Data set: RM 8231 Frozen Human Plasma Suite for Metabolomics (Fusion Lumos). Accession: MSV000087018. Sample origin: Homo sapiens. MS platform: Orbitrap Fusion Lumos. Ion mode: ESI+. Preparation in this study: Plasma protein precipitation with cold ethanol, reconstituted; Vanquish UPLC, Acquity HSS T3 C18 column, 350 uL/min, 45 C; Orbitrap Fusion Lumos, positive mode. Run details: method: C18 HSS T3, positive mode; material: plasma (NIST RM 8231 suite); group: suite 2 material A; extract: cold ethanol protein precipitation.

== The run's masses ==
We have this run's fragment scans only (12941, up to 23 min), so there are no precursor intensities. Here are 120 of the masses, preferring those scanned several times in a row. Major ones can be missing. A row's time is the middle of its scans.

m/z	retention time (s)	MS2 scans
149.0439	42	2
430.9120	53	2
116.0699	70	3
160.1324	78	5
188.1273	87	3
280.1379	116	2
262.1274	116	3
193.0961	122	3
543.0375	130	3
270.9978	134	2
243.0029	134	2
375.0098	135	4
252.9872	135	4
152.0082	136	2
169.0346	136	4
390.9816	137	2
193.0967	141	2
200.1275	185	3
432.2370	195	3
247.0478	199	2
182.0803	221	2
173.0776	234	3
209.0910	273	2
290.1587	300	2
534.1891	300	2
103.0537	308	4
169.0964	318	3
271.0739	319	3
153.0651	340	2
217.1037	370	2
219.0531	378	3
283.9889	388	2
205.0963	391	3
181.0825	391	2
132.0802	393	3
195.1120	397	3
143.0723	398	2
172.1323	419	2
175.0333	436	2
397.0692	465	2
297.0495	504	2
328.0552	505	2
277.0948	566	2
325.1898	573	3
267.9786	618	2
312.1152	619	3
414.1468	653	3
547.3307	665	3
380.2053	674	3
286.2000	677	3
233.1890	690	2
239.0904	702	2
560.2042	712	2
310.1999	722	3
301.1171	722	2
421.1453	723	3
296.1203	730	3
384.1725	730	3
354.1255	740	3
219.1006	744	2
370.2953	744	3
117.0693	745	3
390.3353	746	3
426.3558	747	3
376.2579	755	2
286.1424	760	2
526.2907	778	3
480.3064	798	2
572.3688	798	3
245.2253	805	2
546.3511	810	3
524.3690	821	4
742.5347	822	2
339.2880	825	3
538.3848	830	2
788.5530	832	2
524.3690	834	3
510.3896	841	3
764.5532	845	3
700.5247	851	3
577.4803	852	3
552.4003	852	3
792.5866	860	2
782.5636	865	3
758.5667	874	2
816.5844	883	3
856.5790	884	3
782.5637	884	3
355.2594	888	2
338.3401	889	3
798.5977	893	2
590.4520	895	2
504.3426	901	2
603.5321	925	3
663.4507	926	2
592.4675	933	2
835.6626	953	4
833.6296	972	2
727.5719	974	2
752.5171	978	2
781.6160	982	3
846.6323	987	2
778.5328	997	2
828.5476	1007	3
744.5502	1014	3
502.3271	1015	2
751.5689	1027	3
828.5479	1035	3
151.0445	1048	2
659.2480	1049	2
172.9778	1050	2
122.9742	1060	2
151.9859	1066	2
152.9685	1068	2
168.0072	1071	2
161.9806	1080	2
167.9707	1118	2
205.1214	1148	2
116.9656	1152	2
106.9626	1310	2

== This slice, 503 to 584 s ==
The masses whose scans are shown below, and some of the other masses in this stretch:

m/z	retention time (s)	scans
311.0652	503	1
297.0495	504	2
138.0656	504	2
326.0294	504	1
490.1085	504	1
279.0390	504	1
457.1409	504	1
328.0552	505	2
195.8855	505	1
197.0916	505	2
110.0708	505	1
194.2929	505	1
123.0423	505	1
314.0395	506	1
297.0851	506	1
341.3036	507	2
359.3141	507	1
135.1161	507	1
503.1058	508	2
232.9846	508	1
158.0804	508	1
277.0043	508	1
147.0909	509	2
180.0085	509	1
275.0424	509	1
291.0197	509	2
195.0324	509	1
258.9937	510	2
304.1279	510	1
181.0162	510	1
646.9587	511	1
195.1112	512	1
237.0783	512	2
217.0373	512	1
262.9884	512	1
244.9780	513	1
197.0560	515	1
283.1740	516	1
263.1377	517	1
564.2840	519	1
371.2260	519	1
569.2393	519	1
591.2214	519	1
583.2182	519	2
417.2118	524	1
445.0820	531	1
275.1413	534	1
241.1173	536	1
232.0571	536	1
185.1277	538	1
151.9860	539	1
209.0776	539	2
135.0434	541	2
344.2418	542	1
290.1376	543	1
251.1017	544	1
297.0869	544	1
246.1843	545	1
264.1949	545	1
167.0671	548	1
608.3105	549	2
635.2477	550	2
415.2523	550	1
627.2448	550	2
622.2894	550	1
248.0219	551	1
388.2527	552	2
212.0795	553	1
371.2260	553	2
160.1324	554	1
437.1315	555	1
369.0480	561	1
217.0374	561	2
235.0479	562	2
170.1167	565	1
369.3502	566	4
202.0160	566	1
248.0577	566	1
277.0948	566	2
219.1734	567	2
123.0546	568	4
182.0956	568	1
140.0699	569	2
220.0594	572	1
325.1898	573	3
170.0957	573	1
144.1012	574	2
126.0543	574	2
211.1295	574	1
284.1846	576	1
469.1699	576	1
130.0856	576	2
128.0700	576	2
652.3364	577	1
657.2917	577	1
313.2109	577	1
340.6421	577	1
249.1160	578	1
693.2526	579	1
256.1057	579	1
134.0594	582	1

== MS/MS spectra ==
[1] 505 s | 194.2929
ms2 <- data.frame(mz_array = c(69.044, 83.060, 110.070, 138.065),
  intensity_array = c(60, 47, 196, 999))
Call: No formula scored well. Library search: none.

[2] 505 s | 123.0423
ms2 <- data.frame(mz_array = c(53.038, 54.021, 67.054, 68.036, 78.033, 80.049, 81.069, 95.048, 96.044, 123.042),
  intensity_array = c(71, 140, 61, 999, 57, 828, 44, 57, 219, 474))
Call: By mass alone: 95.048 C6H7O+, 78.033 C5H4N+, 67.054 C5H7+, 53.038 C4H5+. No formula scored well. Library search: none.

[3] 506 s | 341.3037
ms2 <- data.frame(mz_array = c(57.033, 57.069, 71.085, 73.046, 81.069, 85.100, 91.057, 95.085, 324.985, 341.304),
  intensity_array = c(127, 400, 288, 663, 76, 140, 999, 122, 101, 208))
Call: Ion formula C21H41O3+; adduct and structure open. This scan alone may not settle the call. Some main peaks are unassigned, so the spectrum may be mixed.

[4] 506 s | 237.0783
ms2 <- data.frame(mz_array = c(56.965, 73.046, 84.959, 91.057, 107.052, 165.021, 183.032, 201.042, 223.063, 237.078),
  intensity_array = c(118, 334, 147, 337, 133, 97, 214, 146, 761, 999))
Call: Likely siloxane background ion. This scan alone may not settle the call.

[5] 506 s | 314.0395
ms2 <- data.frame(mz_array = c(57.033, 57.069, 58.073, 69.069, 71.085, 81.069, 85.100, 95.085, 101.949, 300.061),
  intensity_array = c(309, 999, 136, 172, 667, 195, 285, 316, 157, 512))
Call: By mass alone: 95.085 C7H11+, 85.100 C6H13+, 81.069 C6H9+, 71.085 C5H11+, 69.069 C5H9+, 57.069 C4H9+, 57.033 C3H5O+. No formula scored well. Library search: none.

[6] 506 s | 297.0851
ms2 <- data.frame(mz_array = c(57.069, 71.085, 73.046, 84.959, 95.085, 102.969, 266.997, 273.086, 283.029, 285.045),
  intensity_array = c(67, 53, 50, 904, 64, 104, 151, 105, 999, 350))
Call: By mass alone: 95.085 C7H11+, 71.085 C5H11+, 57.069 C4H9+. No formula scored well. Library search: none.

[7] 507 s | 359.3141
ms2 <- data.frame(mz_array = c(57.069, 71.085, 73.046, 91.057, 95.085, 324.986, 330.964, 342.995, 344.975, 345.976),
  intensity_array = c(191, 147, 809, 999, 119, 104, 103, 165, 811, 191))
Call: Ion formula C21H43O4+; adduct and structure open. Some main peaks are unassigned, so the spectrum may be mixed.

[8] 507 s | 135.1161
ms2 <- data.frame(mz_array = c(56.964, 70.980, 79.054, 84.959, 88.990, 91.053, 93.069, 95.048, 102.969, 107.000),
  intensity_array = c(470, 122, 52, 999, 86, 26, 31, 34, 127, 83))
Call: Ion formula probably C10H15+. Another ion of the same compound would help confirm this. Some main peaks are unassigned, so the spectrum may be mixed.

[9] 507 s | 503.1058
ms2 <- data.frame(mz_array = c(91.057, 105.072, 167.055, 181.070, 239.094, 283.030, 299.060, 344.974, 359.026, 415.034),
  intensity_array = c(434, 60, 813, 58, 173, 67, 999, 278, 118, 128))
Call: Likely siloxane background ion.

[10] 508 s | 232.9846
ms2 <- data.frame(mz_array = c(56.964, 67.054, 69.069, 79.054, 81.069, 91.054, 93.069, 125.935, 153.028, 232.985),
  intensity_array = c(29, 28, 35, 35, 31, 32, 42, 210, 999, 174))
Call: Neutral losses: SO3 to 153.028. By mass alone: 153.028 C6H5N2O3+. No formula scored well. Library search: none.

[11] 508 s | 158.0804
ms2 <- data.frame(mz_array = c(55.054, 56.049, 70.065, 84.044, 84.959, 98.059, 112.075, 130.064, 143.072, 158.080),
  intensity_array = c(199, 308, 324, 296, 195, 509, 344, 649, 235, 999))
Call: Ion formula C7H12NO3+; adduct and structure open.
Assigned peaks: 55.054: C4H7+ | 56.049: C3H6N+ | 70.065: C4H8N+ | 84.044: C4H6NO+ | 98.059: C5H8NO+ | 112.075: C6H10NO+ | 158.080: C7H12NO3+ precursor

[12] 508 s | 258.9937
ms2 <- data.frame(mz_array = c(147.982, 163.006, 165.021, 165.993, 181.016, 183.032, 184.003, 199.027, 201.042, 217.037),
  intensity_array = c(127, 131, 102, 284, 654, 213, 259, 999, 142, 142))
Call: Likely metal adduct ion.

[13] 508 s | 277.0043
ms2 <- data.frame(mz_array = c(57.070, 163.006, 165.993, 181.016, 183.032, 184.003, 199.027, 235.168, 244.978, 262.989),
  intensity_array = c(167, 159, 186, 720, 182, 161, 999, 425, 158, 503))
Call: Neutral losses: CH4O to 244.978. By mass alone: 57.070 C4H9+. Ranked ion formulas (unconfirmed): C7H9N4O4S2+ 0.16. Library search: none.

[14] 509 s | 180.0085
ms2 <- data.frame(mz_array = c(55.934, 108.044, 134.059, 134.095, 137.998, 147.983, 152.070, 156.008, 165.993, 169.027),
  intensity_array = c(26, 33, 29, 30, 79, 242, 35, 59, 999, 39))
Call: Likely calcium adduct ion: CaC7H8O3+.

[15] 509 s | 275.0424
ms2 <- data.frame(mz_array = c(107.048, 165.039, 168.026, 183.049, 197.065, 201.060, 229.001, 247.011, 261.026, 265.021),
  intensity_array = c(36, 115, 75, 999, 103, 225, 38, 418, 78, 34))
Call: Neutral losses: C2H4 to 247.011. Ranked ion formulas (unconfirmed): C7H15O9S+ 0.15; C7H17O7P2+ 0.10. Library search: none.

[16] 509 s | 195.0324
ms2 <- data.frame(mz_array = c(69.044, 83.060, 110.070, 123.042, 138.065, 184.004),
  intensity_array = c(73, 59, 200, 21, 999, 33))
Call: By mass alone: 83.060 C4H7N2+, 69.044 C3H5N2+. No formula scored well. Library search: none.

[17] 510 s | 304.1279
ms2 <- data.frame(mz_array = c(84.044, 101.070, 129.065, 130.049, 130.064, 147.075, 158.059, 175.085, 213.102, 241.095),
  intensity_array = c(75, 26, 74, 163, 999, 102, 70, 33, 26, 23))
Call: Likely indol-3-ylacetylglutamine, NC(=O)CCC(NC(=O)Cc1c[nH]c2ccccc12)C(=O)O (C15H17N3O4, [M+H]+). Class: Carboxylic acids and derivatives.
Candidates for C15H17N3O4 [M+H]+, with the chance of each: indol-3-ylacetylglutamine, NC(=O)CCC(NC(=O)Cc1c[nH]c2ccccc12)C(=O)O, p=72% | not listed, p=28%
Assigned peaks: 84.044: C4H6NO+ | 129.065: C5H9N2O2+ | 130.049: C5H8NO3+ (*C(CCC(N)=O)C(=O)O) | 130.064: C9H8N+ indolylmethyl (quinolinium) | 147.075: C5H11N2O3+ (*NC(CCC(N)=O)C(=O)O) | 158.059: C10H8NO+ (*C(=O)Cc1c[nH]c2ccccc12)

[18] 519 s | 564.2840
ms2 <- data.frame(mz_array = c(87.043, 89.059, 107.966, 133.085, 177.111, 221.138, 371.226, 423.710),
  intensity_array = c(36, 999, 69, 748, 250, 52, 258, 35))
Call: C22H46NO15+; most likely C22H42O15 as [M+NH4]+. No structure assigned. Class: Organooxygen compounds.
Candidates for C22H42O15 [M+NH4]+, with the chance of each: O=C(O)C1OC(OCCOCCOCCOCCOCCOCCOCCOCCO)C(O)C(O)C1O (in silico), p=16% | not listed, p=84%
Assigned peaks: 89.059: C4H9O2+ | 133.085: C6H13O3+ | 177.111: C8H17O4+ | 371.226: C16H35O9+

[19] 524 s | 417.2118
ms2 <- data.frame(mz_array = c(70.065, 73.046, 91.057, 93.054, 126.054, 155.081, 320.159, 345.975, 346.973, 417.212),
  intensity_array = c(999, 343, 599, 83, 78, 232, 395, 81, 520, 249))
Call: C21H29N4O5+; most likely C21H28N4O5 as [M+H]+. No structure assigned.
Candidates for C21H28N4O5 [M+H]+, with the chance of each: O=C(CNC(=O)C1CCCN1C(=O)C1CCCN1)NC(Cc1ccccc1)C(=O)O (in silico), p=21% | not listed, p=79%
Assigned peaks: 70.065: C4H8N+ | 93.054: C3H9O3+ | 126.054: C6H8NO2+ | 155.081: C7H11N2O2+ | 417.212: C21H29N4O5+ precursor

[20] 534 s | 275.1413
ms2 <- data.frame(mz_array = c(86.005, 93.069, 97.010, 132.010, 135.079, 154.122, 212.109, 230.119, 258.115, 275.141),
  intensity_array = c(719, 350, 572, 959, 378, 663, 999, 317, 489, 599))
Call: C12H23N2O3S+; most likely C12H22N2O3S as [M+H]+. No structure assigned. Class: Carboxylic acids and derivatives.
Candidates for C12H22N2O3S [M+H]+, with the chance of each: NC(=O)CCCCCCCC1NC(C(=O)O)CS1 (in silico), p=13% | not listed, p=87%
Assigned peaks: 86.005: C3H4NS+ | 93.069: C7H9+ | 97.010: C5H5S+ | 132.010: C4H6NO2S+ | 135.079: C9H11O+ | 154.122: C9H16NO+ | 212.109: C11H18NOS+ | 230.119: C11H20NO2S+ | 258.115: C12H20NO3S+ | 275.141: C12H23N2O3S+ precursor

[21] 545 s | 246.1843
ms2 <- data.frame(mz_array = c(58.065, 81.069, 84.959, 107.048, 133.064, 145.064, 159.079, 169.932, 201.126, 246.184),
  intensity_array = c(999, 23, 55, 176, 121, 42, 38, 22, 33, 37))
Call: Likely Desvenlafaxine, CN(C)CC(c1ccc(O)cc1)C1(O)CCCCC1 (C16H25NO2, [M+H-H2O]+). Class: Organooxygen compounds.
Candidates, with the chance of each: Desvenlafaxine, CN(C)CC(c1ccc(O)cc1)C1(O)CCCCC1 as [M+H-H2O]+, p=79% | 4-[1-(cyclohexen-1-yl)-2-(dimethylamino)ethyl]phenol, CN(C)CC(C1=CCCCC1)c1ccc(O)cc1 as [M+H]+, p=7% | not listed, p=14%
Assigned peaks: 58.065: C3H8N+ dimethyliminium | 107.048: C7H7O+ | 133.064: C9H9O+ | 145.064: C10H9O+ | 246.184: C16H24NO+ precursor

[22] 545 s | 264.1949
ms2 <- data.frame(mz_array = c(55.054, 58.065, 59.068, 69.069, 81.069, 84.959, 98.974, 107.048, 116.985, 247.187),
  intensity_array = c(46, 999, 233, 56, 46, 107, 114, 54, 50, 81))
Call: C16H26NO2+; most likely C16H25NO2 as [M+H]+. No structure assigned.
Candidates for C16H25NO2 [M+H]+, with the chance of each: Desvenlafaxine, CN(C)CC(c1ccc(O)cc1)C1(O)CCCCC1, p=28% | CC1CCC(CN(C)C)C(O)(c2cccc(O)c2)C1, p=4% | CC1CCCC(CN(C)C)C1(O)c1cccc(O)c1, p=4% | CN(C)CC1(C)CCCCC1(O)c1cccc(O)c1, p=3% | CC1CCCC(CN(C)C)C1(O)c1ccccc1O, p=3% | not listed, p=58%
Assigned peaks: 55.054: C4H7+ | 58.065: C3H8N+ | 69.069: C5H9+ | 81.069: C6H9+ | 107.048: C7H7O+

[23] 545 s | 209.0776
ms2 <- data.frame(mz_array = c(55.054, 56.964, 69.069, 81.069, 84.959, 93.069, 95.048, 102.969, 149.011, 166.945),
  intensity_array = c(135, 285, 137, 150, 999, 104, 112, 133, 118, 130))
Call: By mass alone: 95.048 C6H7O+, 93.069 C7H9+, 81.069 C6H9+, 69.069 C5H9+, 55.054 C4H7+. No formula scored well. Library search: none.

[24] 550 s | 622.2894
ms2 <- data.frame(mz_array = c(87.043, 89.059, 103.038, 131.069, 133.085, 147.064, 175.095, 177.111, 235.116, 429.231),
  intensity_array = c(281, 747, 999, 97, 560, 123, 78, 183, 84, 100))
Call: C24H48NO17+; most likely C24H44O17 as [M+NH4]+. No structure assigned. Class: Organooxygen compounds.
Candidates for C24H44O17 [M+NH4]+, with the chance of each: O=C(COCCOCCOCCOCCOCCOCCOCCOCCO)OC1OC(C(=O)O)C(O)C(O)C1O (in silico), p=14% | not listed, p=86%
Assigned peaks: 87.043: C4H7O2+ | 89.059: C4H9O2+ | 103.038: C4H7O3+ | 131.069: C6H11O3+ | 133.085: C6H13O3+ | 147.064: C6H11O4+ | 175.095: C8H15O4+ | 177.111: C8H17O4+ | 235.116: C10H19O6+ | 429.231: C18H37O11+

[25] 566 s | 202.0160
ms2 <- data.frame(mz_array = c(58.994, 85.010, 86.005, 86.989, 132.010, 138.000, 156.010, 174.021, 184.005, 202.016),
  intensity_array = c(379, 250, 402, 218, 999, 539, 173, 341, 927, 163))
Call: Ion formula C7H8NO4S+; adduct and structure open.
Assigned peaks: 58.994: C2H3S+ | 85.010: C4H5S+ | 86.005: C3H4NS+ | 86.989: C3H3OS+ | 132.010: C4H6NO2S+ | 138.000: C6H4NOS+ | 156.010: C6H6NO2S+ | 174.021: C6H8NO3S+ | 184.005: C7H6NO3S+ | 202.016: C7H8NO4S+ precursor

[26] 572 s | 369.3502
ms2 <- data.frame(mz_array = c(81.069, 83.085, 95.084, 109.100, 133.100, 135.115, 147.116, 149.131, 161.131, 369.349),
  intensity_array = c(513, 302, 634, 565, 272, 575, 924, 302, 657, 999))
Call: Ion formula C27H45+; adduct and structure open. Class: Steroids and steroid derivatives.
Assigned peaks: 81.069: C6H9+ | 83.085: C6H11+ | 95.084: C7H11+ | 109.100: C8H13+ | 133.100: C10H13+ | 135.115: C10H15+ | 147.116: C11H15+ | 149.131: C11H17+ | 161.131: C12H17+ | 369.349: C27H45+ precursor

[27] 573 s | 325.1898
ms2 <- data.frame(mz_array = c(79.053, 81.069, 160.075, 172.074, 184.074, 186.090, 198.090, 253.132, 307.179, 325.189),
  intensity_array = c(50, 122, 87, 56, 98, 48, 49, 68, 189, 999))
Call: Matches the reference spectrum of Quinidine. Formula C20H24N2O2, ion [M+H]+, structure C1(C=C)CN2CCC1CC2C(O)c1ccnc2ccc(OC)cc12.
Assigned peaks: 79.053: C6H7+ | 81.069: C6H9+ | 160.075: C10H10NO+ | 172.074: C11H10NO+ | 186.090: C12H12NO+ | 198.090: C13H12NO+ | 253.132: C16H17N2O+ | 307.179: C20H23N2O+ | 325.189: C20H25N2O2+ precursor

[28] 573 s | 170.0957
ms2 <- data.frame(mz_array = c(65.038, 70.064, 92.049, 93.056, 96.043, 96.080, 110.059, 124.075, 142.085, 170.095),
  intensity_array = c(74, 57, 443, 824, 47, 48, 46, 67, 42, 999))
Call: Ion formula C12H12N+; adduct and structure open. Class: Benzene and substituted derivatives.
Assigned peaks: 65.038: C5H5+ | 70.064: C4H8N+ | 92.049: C6H6N+ | 93.056: C6H7N+• | 170.095: C12H12N+ precursor

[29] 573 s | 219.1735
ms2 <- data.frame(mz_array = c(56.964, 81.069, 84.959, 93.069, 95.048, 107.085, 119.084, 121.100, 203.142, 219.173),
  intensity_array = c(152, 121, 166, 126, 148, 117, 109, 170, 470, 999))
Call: Ion formula C15H23O+; adduct and structure open.
Candidates for C15H24O2 [M+H-H2O]+, with the chance of each: 3,5-Di-tert-butyl-4-hydroxybenzyl alcohol, CC(C)(C)c1cc(CO)cc(C(C)(C)C)c1O, p=28% | not listed, p=72%
Assigned peaks: 81.069: C6H9+ | 93.069: C7H9+ | 95.048: C6H7O+ | 107.085: C8H11+ | 119.084: C9H11+ | 121.100: C9H13+ | 203.142: C14H19O+ | 219.173: C15H23O+ precursor

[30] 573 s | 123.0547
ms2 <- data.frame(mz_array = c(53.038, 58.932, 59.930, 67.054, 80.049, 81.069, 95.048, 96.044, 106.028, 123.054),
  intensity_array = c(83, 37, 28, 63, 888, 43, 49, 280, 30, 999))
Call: Putatively Nicotinamide (C6H6N2O, [M+H]+): NC(=O)c1cccnc1 Ambiguous: Isonicotinamide (NC(=O)c1ccncc1) fits too.
Assigned peaks: 53.038: C4H5+ | 80.049: C5H6N+ | 96.044: C5H6NO+ | 106.028: C6H4NO+ | 123.054: C6H7N2O+ precursor

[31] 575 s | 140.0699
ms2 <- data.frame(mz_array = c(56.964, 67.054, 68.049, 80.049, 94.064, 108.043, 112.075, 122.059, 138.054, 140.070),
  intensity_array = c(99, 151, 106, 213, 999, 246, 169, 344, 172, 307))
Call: Ion formula C7H10NO2+; adduct and structure open.
Candidates, with the chance of each: deferiprone, Cc1c(O)c(=O)ccn1C as [M+H]+, p=7% | 5-(hydroxymethyl)-1-methylpyrrole-2-carbaldehyde, Cn1c(C=O)ccc1CO as [M+H]+, p=6% | 1,4-dimethylpyridin-1-ium-2,3-diol, Cc1cc[n+](C)c(O)c1O as [M+H]+, p=3% | not listed, p=84%
Assigned peaks: 67.054: C5H7+ | 68.049: C4H6N+ | 80.049: C5H6N+ | 94.064: C6H8N+ | 108.043: C6H6NO+ | 112.075: C6H10NO+ | 122.059: C7H8NO+ | 140.070: C7H10NO2+ precursor

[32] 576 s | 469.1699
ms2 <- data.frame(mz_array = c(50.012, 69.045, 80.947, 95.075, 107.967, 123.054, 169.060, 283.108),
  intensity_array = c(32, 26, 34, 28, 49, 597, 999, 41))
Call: By mass alone: 169.060 C7H9N2O3+, 123.054 C6H7N2O+. Ranked ion formulas (unconfirmed): C23H25N4O7+ 0.17. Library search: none.

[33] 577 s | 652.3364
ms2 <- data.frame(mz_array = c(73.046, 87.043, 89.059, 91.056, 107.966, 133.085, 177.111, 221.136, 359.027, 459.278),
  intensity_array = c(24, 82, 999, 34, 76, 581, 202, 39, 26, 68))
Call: C26H54NO17+; most likely C26H50O17 as [M+NH4]+. No structure assigned. Class: Organooxygen compounds.
Candidates for C26H50O17 [M+NH4]+, with the chance of each: O=C(O)C1OC(OCCOCCOCCOCCOCCOCCOCCOCCOCCOCCO)C(O)C(O)C1O (in silico), p=15% | not listed, p=85%
Assigned peaks: 87.043: C4H7O2+ | 89.059: C4H9O2+ | 133.085: C6H13O3+ | 177.111: C8H17O4+ | 459.278: C20H43O11+

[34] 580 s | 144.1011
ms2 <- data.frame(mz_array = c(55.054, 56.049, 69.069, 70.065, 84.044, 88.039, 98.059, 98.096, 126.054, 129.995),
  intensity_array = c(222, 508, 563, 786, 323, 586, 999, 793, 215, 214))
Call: Ion formula C7H14NO2+; adduct and structure open.
Assigned peaks: 55.054: C4H7+ | 56.049: C3H6N+ | 69.069: C5H9+ | 70.065: C4H8N+ | 84.044: C4H6NO+ | 88.039: C3H6NO2+ | 98.059: C5H8NO+ | 98.096: C6H12N+

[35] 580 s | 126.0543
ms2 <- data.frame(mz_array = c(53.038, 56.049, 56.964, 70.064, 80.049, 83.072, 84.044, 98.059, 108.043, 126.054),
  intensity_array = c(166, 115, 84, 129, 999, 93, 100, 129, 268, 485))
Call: Ion formula C6H8NO2+; adduct and structure open.
Assigned peaks: 53.038: C4H5+ | 56.049: C3H6N+ | 70.064: C4H8N+ | 80.049: C5H6N+ | 84.044: C4H6NO+ | 98.059: C5H8NO+ | 108.043: C6H6NO+ | 126.054: C6H8NO2+ precursor

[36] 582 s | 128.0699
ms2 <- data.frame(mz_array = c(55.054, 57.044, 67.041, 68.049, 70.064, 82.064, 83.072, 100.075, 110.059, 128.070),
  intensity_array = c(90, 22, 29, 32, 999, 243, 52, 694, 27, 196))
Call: Ion formula C6H10NO2+; adduct and structure open.
Assigned peaks: 55.054: C4H7+ | 70.064: C4H8N+ | 82.064: C5H8N+ | 100.075: C5H10NO+ | 128.070: C6H10NO2+ precursor

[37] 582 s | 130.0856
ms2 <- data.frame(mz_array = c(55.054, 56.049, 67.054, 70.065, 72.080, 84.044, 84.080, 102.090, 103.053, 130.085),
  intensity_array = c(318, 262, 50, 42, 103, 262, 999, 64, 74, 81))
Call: Ion formula C6H12NO2+; adduct and structure open.
Assigned peaks: 55.054: C4H7+ | 56.049: C3H6N+ | 67.054: C5H7+ | 70.065: C4H8N+ | 72.080: C4H10N+ | 84.044: C4H6NO+ | 84.080: C5H10N+ | 102.090: C5H12NO+ | 130.085: C6H12NO2+ precursor

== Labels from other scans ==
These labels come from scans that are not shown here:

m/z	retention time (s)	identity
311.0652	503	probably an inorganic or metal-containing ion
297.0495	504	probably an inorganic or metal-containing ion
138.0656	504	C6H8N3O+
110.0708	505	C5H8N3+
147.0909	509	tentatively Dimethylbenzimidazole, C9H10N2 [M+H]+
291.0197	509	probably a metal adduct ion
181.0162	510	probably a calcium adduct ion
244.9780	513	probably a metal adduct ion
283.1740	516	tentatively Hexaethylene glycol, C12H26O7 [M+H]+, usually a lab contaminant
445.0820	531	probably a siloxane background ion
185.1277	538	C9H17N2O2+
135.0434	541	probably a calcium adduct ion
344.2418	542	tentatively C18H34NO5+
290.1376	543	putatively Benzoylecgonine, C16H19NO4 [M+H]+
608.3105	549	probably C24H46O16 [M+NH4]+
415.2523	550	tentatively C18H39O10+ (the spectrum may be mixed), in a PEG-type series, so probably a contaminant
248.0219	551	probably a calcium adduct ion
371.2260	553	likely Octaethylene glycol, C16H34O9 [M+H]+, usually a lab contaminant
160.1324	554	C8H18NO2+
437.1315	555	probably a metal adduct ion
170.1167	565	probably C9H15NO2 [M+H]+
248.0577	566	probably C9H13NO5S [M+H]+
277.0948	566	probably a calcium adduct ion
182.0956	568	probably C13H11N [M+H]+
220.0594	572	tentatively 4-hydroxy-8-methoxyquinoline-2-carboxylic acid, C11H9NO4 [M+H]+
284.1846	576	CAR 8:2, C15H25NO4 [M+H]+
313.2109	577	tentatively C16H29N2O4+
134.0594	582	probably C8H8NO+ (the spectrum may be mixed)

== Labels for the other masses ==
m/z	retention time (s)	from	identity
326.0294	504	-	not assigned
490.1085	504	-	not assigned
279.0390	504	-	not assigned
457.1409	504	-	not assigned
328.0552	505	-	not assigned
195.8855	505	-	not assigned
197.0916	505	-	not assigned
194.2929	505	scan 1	not assigned
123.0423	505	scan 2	not assigned
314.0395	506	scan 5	not assigned
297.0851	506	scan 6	not assigned
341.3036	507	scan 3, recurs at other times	probably C21H41O3+ (the spectrum may be mixed) (perhaps background, or a peak's tail)
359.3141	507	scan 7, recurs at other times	probably C21H43O4+ (the spectrum may be mixed) (perhaps background, or a peak's tail)
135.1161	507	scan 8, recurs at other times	tentatively C10H15+ (the spectrum may be mixed) (perhaps background, or a peak's tail)
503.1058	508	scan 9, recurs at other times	probably a siloxane background ion (perhaps background, or a peak's tail)
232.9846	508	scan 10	not assigned
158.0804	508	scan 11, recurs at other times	C7H12NO3+ (perhaps background, or a peak's tail)
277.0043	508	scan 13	not assigned
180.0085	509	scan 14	probably a calcium adduct ion
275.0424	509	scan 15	not assigned
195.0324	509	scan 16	not assigned
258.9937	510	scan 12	probably a metal adduct ion
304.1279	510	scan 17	likely indol-3-ylacetylglutamine, C15H17N3O4 [M+H]+
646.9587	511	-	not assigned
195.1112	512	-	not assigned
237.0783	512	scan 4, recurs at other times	probably a siloxane background ion (perhaps background, or a peak's tail)
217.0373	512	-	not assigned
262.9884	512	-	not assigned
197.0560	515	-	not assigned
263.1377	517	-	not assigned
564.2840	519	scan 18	probably C22H42O15 [M+NH4]+
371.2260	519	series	likely an ethoxylated polymer, one of a series with steps of C2H4O
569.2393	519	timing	probably [M+Na]+ of the molecule that gives 564.2840 (C22H42O15)
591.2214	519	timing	probably [M+2Na-H]+ of the molecule that gives 564.2840 (C22H42O15)
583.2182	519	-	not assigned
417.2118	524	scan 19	probably C21H28N4O5 [M+H]+
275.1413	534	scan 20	probably C12H22N2O3S [M+H]+
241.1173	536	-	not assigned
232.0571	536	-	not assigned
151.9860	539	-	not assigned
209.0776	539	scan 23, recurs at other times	not assigned (perhaps background, or a peak's tail)
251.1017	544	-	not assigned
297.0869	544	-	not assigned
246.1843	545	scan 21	likely Desvenlafaxine, C16H25NO2 [M+H-H2O]+
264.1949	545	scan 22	probably C16H25NO2 [M+H]+
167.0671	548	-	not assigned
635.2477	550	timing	probably [M+2Na-H]+ of the molecule that gives 608.3105 (C24H46O16)
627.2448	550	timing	probably [M+Na]+ of the molecule that gives 622.2894 (C24H44O17)
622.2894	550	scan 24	probably C24H44O17 [M+NH4]+
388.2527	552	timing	probably [M+NH4]+ of the molecule that gives 371.2260 (likely Octaethylene glycol), usually a lab contaminant
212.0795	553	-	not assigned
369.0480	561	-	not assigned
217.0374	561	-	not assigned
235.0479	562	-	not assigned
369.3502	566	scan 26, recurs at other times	C27H45+ (perhaps background, or a peak's tail)
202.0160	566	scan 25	C7H8NO4S+
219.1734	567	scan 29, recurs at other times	C15H23O+ (perhaps background, or a peak's tail)
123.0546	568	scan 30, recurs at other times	putatively Nicotinamide or an isomer, C6H6N2O [M+H]+ (perhaps background, or a peak's tail)
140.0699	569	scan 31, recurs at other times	C7H10NO2+ (perhaps background, or a peak's tail)
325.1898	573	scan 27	putatively Quinidine, C20H24N2O2 [M+H]+
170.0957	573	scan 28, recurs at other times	C12H12N+ (perhaps background, or a peak's tail)
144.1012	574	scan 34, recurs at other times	C7H14NO2+ (perhaps background, or a peak's tail)
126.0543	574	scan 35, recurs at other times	C6H8NO2+ (perhaps background, or a peak's tail)
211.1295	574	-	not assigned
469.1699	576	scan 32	not assigned
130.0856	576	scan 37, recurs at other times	C6H12NO2+ (perhaps background, or a peak's tail)
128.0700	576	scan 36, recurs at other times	C6H10NO2+ (perhaps background, or a peak's tail)
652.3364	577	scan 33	probably C26H50O17 [M+NH4]+
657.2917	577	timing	probably [M+Na]+ of the molecule that gives 652.3364 (C26H50O17)
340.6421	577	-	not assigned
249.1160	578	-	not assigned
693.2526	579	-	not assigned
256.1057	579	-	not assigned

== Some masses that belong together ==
- At 519 s, 3 masses probably come from one molecule, C22H42O15: 564.2840 [M+NH4]+, 569.2393 [M+Na]+ and 591.2214 [M+2Na-H]+.
- At 549 s, 2 masses probably come from one molecule, C24H46O16: 608.3105 [M+NH4]+ and 635.2477 [M+2Na-H]+.
- At 550 s, 2 masses probably come from one molecule, C24H44O17: 622.2894 [M+NH4]+ and 627.2448 [M+Na]+.
- At 553 s, 2 masses probably come from one molecule, likely Octaethylene glycol (C16H34O9), usually a lab contaminant: 371.2260 [M+H]+ and 388.2527 [M+NH4]+.
- At 577 s, 2 masses probably come from one molecule, C26H50O17: 652.3364 [M+NH4]+ and 657.2917 [M+Na]+.